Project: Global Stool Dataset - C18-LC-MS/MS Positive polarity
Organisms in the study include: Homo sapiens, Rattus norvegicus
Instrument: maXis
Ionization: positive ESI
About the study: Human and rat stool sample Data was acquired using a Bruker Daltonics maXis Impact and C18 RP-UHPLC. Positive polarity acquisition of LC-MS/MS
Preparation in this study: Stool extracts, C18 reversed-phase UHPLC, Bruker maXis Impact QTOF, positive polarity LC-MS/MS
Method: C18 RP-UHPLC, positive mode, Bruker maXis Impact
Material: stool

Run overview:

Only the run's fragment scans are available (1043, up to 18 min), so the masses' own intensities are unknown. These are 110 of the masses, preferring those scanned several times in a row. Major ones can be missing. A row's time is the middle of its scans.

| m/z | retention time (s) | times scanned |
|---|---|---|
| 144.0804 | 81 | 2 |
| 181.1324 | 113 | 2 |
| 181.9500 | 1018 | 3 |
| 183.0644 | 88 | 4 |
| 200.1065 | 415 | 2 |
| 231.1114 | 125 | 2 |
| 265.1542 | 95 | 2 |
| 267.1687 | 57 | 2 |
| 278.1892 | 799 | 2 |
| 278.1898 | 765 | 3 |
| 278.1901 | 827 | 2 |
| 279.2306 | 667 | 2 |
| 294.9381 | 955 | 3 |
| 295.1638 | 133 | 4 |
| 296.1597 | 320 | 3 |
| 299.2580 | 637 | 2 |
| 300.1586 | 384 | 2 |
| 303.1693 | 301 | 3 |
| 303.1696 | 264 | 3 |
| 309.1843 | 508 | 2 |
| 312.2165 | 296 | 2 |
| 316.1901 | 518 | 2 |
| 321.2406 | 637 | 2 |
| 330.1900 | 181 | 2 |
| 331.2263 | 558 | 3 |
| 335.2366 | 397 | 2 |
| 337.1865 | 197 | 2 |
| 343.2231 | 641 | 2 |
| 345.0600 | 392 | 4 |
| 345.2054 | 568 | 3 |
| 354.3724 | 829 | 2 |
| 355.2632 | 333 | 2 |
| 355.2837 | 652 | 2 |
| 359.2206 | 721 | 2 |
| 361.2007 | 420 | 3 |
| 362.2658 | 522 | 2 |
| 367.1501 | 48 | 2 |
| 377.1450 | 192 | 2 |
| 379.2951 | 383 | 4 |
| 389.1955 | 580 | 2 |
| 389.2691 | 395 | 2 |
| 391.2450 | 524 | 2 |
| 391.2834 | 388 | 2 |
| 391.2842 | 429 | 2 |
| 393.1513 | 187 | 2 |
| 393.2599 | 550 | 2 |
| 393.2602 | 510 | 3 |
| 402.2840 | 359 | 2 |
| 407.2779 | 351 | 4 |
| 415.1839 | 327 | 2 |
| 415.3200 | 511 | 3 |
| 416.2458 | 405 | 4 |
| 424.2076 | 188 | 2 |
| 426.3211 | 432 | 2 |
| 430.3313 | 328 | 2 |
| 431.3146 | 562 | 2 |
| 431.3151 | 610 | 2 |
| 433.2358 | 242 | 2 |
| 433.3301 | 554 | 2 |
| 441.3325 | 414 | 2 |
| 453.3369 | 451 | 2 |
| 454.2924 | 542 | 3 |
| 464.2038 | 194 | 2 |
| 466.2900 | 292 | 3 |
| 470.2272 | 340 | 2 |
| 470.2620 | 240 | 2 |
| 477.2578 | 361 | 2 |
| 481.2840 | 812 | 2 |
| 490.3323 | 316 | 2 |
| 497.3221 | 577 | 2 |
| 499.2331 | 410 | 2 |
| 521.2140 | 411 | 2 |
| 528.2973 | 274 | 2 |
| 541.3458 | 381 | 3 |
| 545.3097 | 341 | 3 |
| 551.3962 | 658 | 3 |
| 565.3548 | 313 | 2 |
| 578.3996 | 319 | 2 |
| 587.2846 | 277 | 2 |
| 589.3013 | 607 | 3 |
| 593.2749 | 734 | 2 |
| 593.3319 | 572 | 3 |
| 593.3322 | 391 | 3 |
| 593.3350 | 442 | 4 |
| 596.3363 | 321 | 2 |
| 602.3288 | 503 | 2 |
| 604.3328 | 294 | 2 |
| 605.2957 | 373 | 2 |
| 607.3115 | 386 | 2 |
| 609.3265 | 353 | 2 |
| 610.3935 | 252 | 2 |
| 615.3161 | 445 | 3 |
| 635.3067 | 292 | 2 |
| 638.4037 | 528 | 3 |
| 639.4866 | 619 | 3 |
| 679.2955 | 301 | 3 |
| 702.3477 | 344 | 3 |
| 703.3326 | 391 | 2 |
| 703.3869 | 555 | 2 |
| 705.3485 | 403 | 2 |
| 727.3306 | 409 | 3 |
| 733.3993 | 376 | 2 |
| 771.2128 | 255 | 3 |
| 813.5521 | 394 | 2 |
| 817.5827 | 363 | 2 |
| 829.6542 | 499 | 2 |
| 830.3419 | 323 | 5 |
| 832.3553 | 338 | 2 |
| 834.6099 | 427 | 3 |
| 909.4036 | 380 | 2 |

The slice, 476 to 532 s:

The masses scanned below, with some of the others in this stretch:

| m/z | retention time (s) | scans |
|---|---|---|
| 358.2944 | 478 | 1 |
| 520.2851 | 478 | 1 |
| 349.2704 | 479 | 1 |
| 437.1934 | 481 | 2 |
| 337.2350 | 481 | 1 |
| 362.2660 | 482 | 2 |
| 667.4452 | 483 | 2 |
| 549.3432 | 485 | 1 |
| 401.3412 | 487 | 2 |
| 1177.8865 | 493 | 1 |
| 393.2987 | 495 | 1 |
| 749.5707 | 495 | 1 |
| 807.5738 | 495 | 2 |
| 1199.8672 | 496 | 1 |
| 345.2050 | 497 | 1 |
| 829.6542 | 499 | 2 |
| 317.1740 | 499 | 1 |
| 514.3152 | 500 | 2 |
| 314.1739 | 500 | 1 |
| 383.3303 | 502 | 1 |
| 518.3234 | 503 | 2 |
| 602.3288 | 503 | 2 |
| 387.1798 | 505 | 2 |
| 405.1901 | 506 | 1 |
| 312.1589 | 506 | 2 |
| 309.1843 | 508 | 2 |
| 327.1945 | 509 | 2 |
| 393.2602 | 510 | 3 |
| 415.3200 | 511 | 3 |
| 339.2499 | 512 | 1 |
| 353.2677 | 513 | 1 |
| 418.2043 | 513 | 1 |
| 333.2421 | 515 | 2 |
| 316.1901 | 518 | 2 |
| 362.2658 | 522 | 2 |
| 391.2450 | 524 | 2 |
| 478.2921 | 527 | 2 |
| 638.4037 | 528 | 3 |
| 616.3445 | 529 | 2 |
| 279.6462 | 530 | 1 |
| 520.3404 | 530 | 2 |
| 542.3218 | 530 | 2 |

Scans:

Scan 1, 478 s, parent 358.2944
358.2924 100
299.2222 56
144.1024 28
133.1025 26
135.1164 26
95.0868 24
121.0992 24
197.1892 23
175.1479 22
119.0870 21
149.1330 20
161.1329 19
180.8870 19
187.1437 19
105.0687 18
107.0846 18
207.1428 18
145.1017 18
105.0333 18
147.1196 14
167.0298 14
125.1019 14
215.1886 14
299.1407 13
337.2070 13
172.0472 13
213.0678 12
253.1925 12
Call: Ion formula probably C20H40NO4+.

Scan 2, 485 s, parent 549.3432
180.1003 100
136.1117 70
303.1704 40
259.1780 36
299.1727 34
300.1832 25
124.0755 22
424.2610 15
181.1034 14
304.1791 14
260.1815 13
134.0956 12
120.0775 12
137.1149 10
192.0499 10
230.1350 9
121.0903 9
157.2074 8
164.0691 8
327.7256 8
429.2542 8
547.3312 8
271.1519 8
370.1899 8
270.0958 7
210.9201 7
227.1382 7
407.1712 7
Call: Low-mass fragments fit 136.1117 C9H14N+, 134.0956 C9H12N+. No confident formula. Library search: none.

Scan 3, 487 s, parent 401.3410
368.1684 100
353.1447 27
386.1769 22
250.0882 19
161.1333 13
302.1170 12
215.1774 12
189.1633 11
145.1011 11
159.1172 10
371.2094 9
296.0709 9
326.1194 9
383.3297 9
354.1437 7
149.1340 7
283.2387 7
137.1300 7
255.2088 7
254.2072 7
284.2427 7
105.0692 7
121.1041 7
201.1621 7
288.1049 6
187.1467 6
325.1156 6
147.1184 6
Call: Ion formula probably C27H45O2+. Much of the strong signal is not assigned to this ion.

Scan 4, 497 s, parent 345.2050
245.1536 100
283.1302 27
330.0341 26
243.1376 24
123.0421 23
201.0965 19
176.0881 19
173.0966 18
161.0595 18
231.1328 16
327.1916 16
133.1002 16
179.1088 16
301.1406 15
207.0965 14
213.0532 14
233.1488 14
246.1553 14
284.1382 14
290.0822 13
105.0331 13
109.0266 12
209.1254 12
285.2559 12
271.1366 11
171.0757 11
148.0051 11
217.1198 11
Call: Ion formula probably C21H29O4+.

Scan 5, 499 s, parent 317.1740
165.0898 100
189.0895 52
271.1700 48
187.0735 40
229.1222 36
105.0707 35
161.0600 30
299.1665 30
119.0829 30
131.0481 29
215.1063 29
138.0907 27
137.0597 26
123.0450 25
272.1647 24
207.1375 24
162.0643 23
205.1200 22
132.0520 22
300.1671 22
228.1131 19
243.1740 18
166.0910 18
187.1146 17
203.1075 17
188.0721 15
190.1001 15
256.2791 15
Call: C19H25O4+; most likely C19H24O4 as [M+H]+. No structure assigned.

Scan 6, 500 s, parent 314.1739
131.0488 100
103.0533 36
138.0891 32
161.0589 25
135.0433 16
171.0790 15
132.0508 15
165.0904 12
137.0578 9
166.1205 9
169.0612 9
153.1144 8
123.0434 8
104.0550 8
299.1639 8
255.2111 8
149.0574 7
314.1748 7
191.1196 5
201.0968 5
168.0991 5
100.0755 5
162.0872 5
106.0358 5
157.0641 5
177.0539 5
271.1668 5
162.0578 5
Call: Ion formula C19H24NO3+; adduct and structure open. Class: Benzodioxoles.
Assigned peaks:
- 100.0755 C5H10NO+
- 103.0533 C8H7+
- 123.0434 C7H7O2+
- 131.0488 C9H7O+
- 135.0433 C8H7O2+
- 157.0641 C11H9O+
- 161.0589 C10H9O2+
- 165.0904 C10H13O2+
- 171.0790 C12H11O+
- 177.0539 C10H9O3+
- 271.1668 C18H23O2+ loss of HNCO
- 314.1748 C19H24NO3+ (precursor)

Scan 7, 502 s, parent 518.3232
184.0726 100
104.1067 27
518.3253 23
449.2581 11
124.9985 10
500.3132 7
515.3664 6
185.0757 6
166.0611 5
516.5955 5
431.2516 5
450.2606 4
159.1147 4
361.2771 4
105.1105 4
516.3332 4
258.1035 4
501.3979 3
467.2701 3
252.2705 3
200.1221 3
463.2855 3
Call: LPC 18:3, C26H48NO7P, [M+H]+; lysophosphatidylcholine by its class-specific fragments. Double-bond position and branching are not determined.
Assigned peaks:
- 104.1067 C5H14NO+
- 124.9985 C2H6O4P+
- 166.0611 C5H13NO3P+
- 184.0726 C5H15NO4P+
- 431.2516 C22H40O6P+ loss of C4H9NO
- 500.3132 C26H47NO6P+ loss of H2O
- 518.3253 C26H49NO7P+ (precursor)

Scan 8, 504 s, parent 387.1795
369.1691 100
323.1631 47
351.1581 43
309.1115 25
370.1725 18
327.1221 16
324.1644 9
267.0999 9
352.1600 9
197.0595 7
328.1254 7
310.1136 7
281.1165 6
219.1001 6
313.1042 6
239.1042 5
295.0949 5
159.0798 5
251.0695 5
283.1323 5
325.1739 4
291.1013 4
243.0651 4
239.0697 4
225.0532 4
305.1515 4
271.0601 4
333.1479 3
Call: C22H27O6+; most likely C22H26O6 as [M+H]+. No structure assigned.
Assigned peaks:
- 159.0798 C11H11O+
- 197.0595 C13H9O2+
- 219.1001 C13H15O3+
- 225.0532 C14H9O3+
- 239.0697 C15H11O3+
- 239.1042 C16H15O2+
- 243.0651 C14H11O4+
- 267.0999 C17H15O3+
- 281.1165 C18H17O3+
- 283.1323 C18H19O3+
- 291.1013 C19H15O3+
- 309.1115 C19H17O4+
- 313.1042 C18H17O5+ loss of C4H10O
- 323.1631 C21H23O3+ loss of CH2O2 + H2O
- 327.1221 C19H19O5+ loss of C3H8O
- 351.1581 C22H23O4+ loss of 2 H2O
- 369.1691 C22H25O5+ loss of H2O

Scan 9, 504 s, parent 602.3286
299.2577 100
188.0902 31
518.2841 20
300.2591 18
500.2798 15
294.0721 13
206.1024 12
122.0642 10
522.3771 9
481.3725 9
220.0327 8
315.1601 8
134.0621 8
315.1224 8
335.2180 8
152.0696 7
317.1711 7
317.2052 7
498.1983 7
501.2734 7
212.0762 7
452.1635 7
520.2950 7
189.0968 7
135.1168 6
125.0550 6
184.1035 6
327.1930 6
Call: Low-mass fragments fit 135.1168 C10H15+. No confident formula. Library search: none.

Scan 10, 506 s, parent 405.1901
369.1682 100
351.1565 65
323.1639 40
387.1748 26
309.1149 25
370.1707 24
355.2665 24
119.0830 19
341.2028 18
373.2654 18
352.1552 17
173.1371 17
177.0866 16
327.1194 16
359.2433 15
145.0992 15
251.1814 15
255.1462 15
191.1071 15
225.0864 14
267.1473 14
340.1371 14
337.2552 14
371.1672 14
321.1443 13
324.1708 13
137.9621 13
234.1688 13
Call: C22H29O7+; most likely C22H28O7 as [M+H]+. No structure assigned. Much of the strong signal is not assigned to this ion.

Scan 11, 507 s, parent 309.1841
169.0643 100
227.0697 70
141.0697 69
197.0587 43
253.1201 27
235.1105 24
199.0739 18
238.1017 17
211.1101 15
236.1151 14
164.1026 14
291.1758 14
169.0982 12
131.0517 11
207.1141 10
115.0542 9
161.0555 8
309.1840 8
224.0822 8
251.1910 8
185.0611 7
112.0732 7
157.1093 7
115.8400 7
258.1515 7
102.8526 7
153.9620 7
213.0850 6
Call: Ion formula probably C21H25O2+.
Assigned peaks:
- 115.0542 C9H7+
- 141.0697 C11H9+
- 169.0643 C12H9O+
- 197.0587 C13H9O2+
- 199.0739 C13H11O2+
- 211.1101 C15H15O+ loss of C6H10O
- 235.1105 C17H15O+ loss of C4H10O
- 253.1201 C17H17O2+ loss of C4H8
- 309.1840 C21H25O2+ (precursor)

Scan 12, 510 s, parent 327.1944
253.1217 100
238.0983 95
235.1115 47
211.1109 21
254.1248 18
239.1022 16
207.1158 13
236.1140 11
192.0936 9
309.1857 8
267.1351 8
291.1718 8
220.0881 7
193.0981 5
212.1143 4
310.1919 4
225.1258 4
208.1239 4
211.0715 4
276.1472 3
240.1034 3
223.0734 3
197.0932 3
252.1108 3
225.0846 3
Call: Ion formula C21H27O3+; adduct and structure open.
Assigned peaks:
- 207.1158 C16H15+
- 211.1109 C15H15O+
- 225.1258 C16H17O+
- 238.0983 C16H14O2+•
- 253.1217 C17H17O2+ loss of C4H10O
- 267.1351 C18H19O2+ loss of C3H8O
- 291.1718 C21H23O+ loss of 2 H2O
- 309.1857 C21H25O2+ loss of H2O
Chance of each structure for C21H26O3 [M+H]+:
- 3-(1-hydroxypentyl)-6,6,9-trimethylbenzo[c]chromen-1-ol, CCCCC(O)c1cc(O)c2c(c1)OC(C)(C)c1ccc(C)cc1-2 0.08
- 11-Hydroxycannabinol, CCCCCc1cc(O)c2c(c1)OC(C)(C)c1ccc(CO)cc1-2 0.03
- other 0.89

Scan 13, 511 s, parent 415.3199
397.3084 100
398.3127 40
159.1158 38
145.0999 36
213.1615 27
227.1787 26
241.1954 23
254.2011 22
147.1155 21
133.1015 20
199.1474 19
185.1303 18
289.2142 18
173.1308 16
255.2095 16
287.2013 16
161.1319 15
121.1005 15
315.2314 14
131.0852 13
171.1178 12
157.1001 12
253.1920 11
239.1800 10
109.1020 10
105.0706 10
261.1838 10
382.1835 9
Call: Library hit: trihydroxycholestanoic acid; C27H46O5; [M+H-2H2O]+; CC(CCCC(C)C1CCC2C3C(O)CC4CC(O)CCC4(C)C3CC(O)C12C)C(=O)O. (Steroids and steroid derivatives).
Assigned peaks:
- 121.1005 C9H13+
- 131.0852 C10H11+
- 133.1015 C10H13+
- 145.0999 C11H13+
- 147.1155 C11H15+
- 157.1001 C12H13+
- 159.1158 C12H15+
- 161.1319 C12H17+
- 173.1308 C13H17+
- 199.1474 C15H19+
- 213.1615 C16H21+
- 227.1787 C17H23+
- 239.1800 C18H23+
- 241.1954 C18H25+
- 254.2011 C19H26+•
- 255.2095 C19H27+
- 287.2013 C19H27O2+
- 289.2142 C19H29O2+
- 315.2314 C21H31O2+
- 397.3084 C27H41O2+ loss of H2O

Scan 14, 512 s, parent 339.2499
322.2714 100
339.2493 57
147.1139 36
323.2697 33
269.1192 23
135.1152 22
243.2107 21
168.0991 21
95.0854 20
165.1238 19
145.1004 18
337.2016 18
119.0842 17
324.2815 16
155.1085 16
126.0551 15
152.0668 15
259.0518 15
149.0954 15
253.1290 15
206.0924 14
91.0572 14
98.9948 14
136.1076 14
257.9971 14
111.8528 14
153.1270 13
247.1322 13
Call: Low-mass fragments fit 126.0551 C6H8NO2+, 95.0854 C7H11+. No confident formula. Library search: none.

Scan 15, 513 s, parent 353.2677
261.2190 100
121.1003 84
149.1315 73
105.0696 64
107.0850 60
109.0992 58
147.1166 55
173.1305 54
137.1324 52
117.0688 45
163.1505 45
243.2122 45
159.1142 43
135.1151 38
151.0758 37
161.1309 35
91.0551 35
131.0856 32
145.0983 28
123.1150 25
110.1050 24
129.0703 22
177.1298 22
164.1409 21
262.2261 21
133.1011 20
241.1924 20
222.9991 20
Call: Likely the lipid MG 18:3 (C21H36O4, [M+H]+).
Assigned peaks:
- 105.0696 C8H9+
- 107.0850 C8H11+
- 117.0688 C9H9+
- 121.1003 C9H13+
- 129.0703 C10H9+
- 131.0856 C10H11+
- 133.1011 C10H13+
- 135.1151 C10H15+
- 137.1324 C10H17+
- 147.1166 C11H15+
- 149.1315 C11H17+
- 151.0758 C9H11O2+
- 161.1309 C12H17+
- 173.1305 C13H17+
- 241.1924 C18H25+
- 261.2190 C18H29O+ loss of C3H8O3
- 262.2261 C18H30O+•

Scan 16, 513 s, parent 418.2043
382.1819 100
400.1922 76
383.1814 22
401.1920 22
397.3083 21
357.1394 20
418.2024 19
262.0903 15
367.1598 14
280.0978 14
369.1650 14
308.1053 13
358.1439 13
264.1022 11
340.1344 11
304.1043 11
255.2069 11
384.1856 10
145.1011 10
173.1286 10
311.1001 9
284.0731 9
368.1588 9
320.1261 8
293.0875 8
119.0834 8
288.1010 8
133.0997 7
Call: Losses from the precursor: H2O to 400.1922, 2 H2O to 382.1819. Low-mass fragments fit 145.1011 C11H13+. No confident formula. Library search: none.

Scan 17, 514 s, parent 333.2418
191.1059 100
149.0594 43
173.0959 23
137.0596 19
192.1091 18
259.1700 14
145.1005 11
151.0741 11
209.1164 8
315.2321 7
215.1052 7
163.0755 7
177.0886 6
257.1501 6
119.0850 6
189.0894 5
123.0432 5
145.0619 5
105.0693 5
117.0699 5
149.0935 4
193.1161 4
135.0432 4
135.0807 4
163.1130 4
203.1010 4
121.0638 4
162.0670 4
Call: Ion formula C21H33O3+; adduct and structure open.
Assigned peaks:
- 105.0693 C8H9+
- 117.0699 C9H9+
- 119.0850 C9H11+
- 123.0432 C7H7O2+
- 135.0432 C8H7O2+
- 135.0807 C9H11O+
- 137.0596 C8H9O2+
- 145.1005 C11H13+
- 149.0594 C9H9O2+
- 151.0741 C9H11O2+
- 163.0755 C10H11O2+
- 173.0959 C12H13O+
- 189.0894 C12H13O2+
- 191.1059 C12H15O2+
- 209.1164 C12H17O3+
- 259.1700 C17H23O2+ loss of C4H10O
- 315.2321 C21H31O2+ loss of H2O

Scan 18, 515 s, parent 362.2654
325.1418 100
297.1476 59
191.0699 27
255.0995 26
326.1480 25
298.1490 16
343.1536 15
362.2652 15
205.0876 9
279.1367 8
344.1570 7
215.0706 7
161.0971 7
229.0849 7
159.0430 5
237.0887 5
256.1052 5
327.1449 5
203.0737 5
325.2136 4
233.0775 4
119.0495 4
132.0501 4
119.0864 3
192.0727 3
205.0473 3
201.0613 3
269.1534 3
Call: Ion formula probably C20H37NNaO3+. This ion alone may not settle the call. Much of the strong signal is not assigned to this ion.

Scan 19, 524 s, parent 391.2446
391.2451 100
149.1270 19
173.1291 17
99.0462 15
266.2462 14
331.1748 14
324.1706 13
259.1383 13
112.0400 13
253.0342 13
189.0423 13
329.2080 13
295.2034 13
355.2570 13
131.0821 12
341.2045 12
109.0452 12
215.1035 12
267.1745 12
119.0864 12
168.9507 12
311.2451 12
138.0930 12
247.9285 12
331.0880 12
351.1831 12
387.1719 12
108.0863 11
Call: Ion formula probably C21H36NaO5+. Much of the strong signal is not assigned to this ion.

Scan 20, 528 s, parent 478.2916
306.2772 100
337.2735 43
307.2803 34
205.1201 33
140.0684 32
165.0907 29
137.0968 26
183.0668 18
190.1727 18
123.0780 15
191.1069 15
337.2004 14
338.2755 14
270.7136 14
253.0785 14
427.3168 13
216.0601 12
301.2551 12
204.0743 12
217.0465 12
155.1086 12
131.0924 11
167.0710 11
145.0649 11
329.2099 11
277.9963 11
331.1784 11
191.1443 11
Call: [M+H]+ of LPE 18:2, C23H44NO7P (rule-based lipid annotation).
Assigned peaks:
- 145.0649 C10H9O+
- 165.0907 C10H13O2+
- 183.0668 C12H9NO+•
- 191.1069 C12H15O2+
- 205.1201 C13H17O2+
- 217.0465 C5H14O7P+
- 306.2772 C20H36NO+
- 329.2099 C21H29O3+
- 337.2735 C21H37O3+

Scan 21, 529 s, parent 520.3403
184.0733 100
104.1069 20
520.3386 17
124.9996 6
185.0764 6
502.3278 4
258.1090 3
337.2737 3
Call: Fragments are those of a lysophosphatidylcholine. Mass fits LPC 18:2, C26H50NO7P, as [M+H]+. Double-bond position and branching are not determined.
Assigned peaks:
- 104.1069 C5H14NO+
- 124.9996 C2H6O4P+
- 184.0733 C5H15NO4P+
- 502.3278 C26H49NO6P+ loss of H2O
- 520.3386 C26H51NO7P+ (precursor)

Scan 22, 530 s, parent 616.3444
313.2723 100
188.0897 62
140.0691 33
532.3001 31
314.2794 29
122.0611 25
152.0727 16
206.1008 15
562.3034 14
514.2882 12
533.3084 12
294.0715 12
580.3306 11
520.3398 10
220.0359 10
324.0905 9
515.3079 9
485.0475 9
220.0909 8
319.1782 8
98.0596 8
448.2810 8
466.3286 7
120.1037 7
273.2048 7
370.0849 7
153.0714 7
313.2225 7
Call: C27H55NO12P+; most likely C27H54NO12P as [M+H]+. No structure assigned. Class: Glycerophospholipids.
Assigned peaks:
- 98.0596 C5H8NO+
- 140.0691 C7H10NO2+
- 188.0897 C8H14NO4+
- 206.1008 C8H16NO5+
- 220.0359 C7H11NO5P+
- 273.2048 C15H29O4+
- 294.0715 C10H17NO7P+
- 313.2723 C19H37O3+
- 448.2810 C22H43NO6P+
- 466.3286 C23H49NO6P+
- 520.3398 C26H51NO7P+ loss of CH4O5
- 532.3001 C26H47NO8P+
- 533.3084 C23H50O11P+ loss of C4H5NO
Chance of each structure for C27H54NO12P [M+H]+:
- CCCCCCCCCCCCCCCC(=O)OCC(O)COP(=O)(O)OCCNCC1(O)OCC(O)C(O)C1O 0.34
- CCCCCCCCCCCCCCCC(=O)OC(CO)COP(=O)(O)OCCNCC1(O)OCC(O)C(O)C1O 0.12
- other 0.54

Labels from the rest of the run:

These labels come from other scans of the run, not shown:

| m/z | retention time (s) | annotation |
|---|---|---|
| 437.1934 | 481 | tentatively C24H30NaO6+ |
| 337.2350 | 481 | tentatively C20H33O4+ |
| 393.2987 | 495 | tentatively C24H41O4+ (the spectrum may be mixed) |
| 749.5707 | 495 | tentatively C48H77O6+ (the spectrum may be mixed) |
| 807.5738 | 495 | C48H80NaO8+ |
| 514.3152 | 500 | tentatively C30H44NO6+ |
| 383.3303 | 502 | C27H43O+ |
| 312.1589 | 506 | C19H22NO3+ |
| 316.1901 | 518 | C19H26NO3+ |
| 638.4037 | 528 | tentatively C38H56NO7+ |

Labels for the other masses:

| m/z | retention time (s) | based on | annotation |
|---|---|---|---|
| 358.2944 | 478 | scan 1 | tentatively C20H40NO4+ |
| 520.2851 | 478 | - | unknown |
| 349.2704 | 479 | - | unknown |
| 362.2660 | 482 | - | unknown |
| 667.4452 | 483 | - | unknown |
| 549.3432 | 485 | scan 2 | unknown |
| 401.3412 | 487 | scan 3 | tentatively C27H45O2+ (the spectrum may be mixed) |
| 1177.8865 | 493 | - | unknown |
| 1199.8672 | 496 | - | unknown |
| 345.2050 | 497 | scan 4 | tentatively C21H29O4+ |
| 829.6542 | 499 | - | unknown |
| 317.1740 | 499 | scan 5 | probably C19H24O4 [M+H]+ |
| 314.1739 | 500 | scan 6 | C19H24NO3+ |
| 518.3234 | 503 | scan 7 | LPC 18:3, C26H48NO7P [M+H]+ |
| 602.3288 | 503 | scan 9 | unknown |
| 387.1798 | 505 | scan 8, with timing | probably [M+H-H2O]+ of the molecule that gives 405.1901 (C22H28O7) |
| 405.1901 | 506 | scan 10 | probably C22H28O7 [M+H]+ (the spectrum may be mixed) |
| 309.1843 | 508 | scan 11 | tentatively C21H25O2+ |
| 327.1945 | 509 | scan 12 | C21H27O3+ |
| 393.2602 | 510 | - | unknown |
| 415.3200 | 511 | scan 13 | putatively trihydroxycholestanoic acid, C27H46O5 [M+H-2H2O]+ |
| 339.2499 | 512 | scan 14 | unknown |
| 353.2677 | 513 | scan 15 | likely MG 18:3, C21H36O4 [M+H]+ |
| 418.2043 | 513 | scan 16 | unknown |
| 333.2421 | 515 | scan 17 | C21H33O3+ |
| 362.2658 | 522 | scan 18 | tentatively C20H37NNaO3+ (the spectrum may be mixed) |
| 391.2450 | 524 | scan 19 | tentatively C21H36NaO5+ (the spectrum may be mixed) |
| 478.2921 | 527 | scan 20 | LPE 18:2, C23H44NO7P [M+H]+ |
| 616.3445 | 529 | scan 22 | probably C27H54NO12P [M+H]+ |
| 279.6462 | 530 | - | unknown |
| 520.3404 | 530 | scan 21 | LPC 18:2, C26H50NO7P [M+H]+ |
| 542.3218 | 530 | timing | probably [M+Na]+ of the molecule that gives 520.3404 (LPC 18:2) |

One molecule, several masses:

- At 506 s, 2 masses probably come from one molecule, C22H28O7: 405.1901 [M+H]+ and 387.1798 [M+H-H2O]+.
- At 530 s, 2 masses probably come from one molecule, LPC 18:2 (C26H50NO7P): 520.3404 [M+H]+ and 542.3218 [M+Na]+.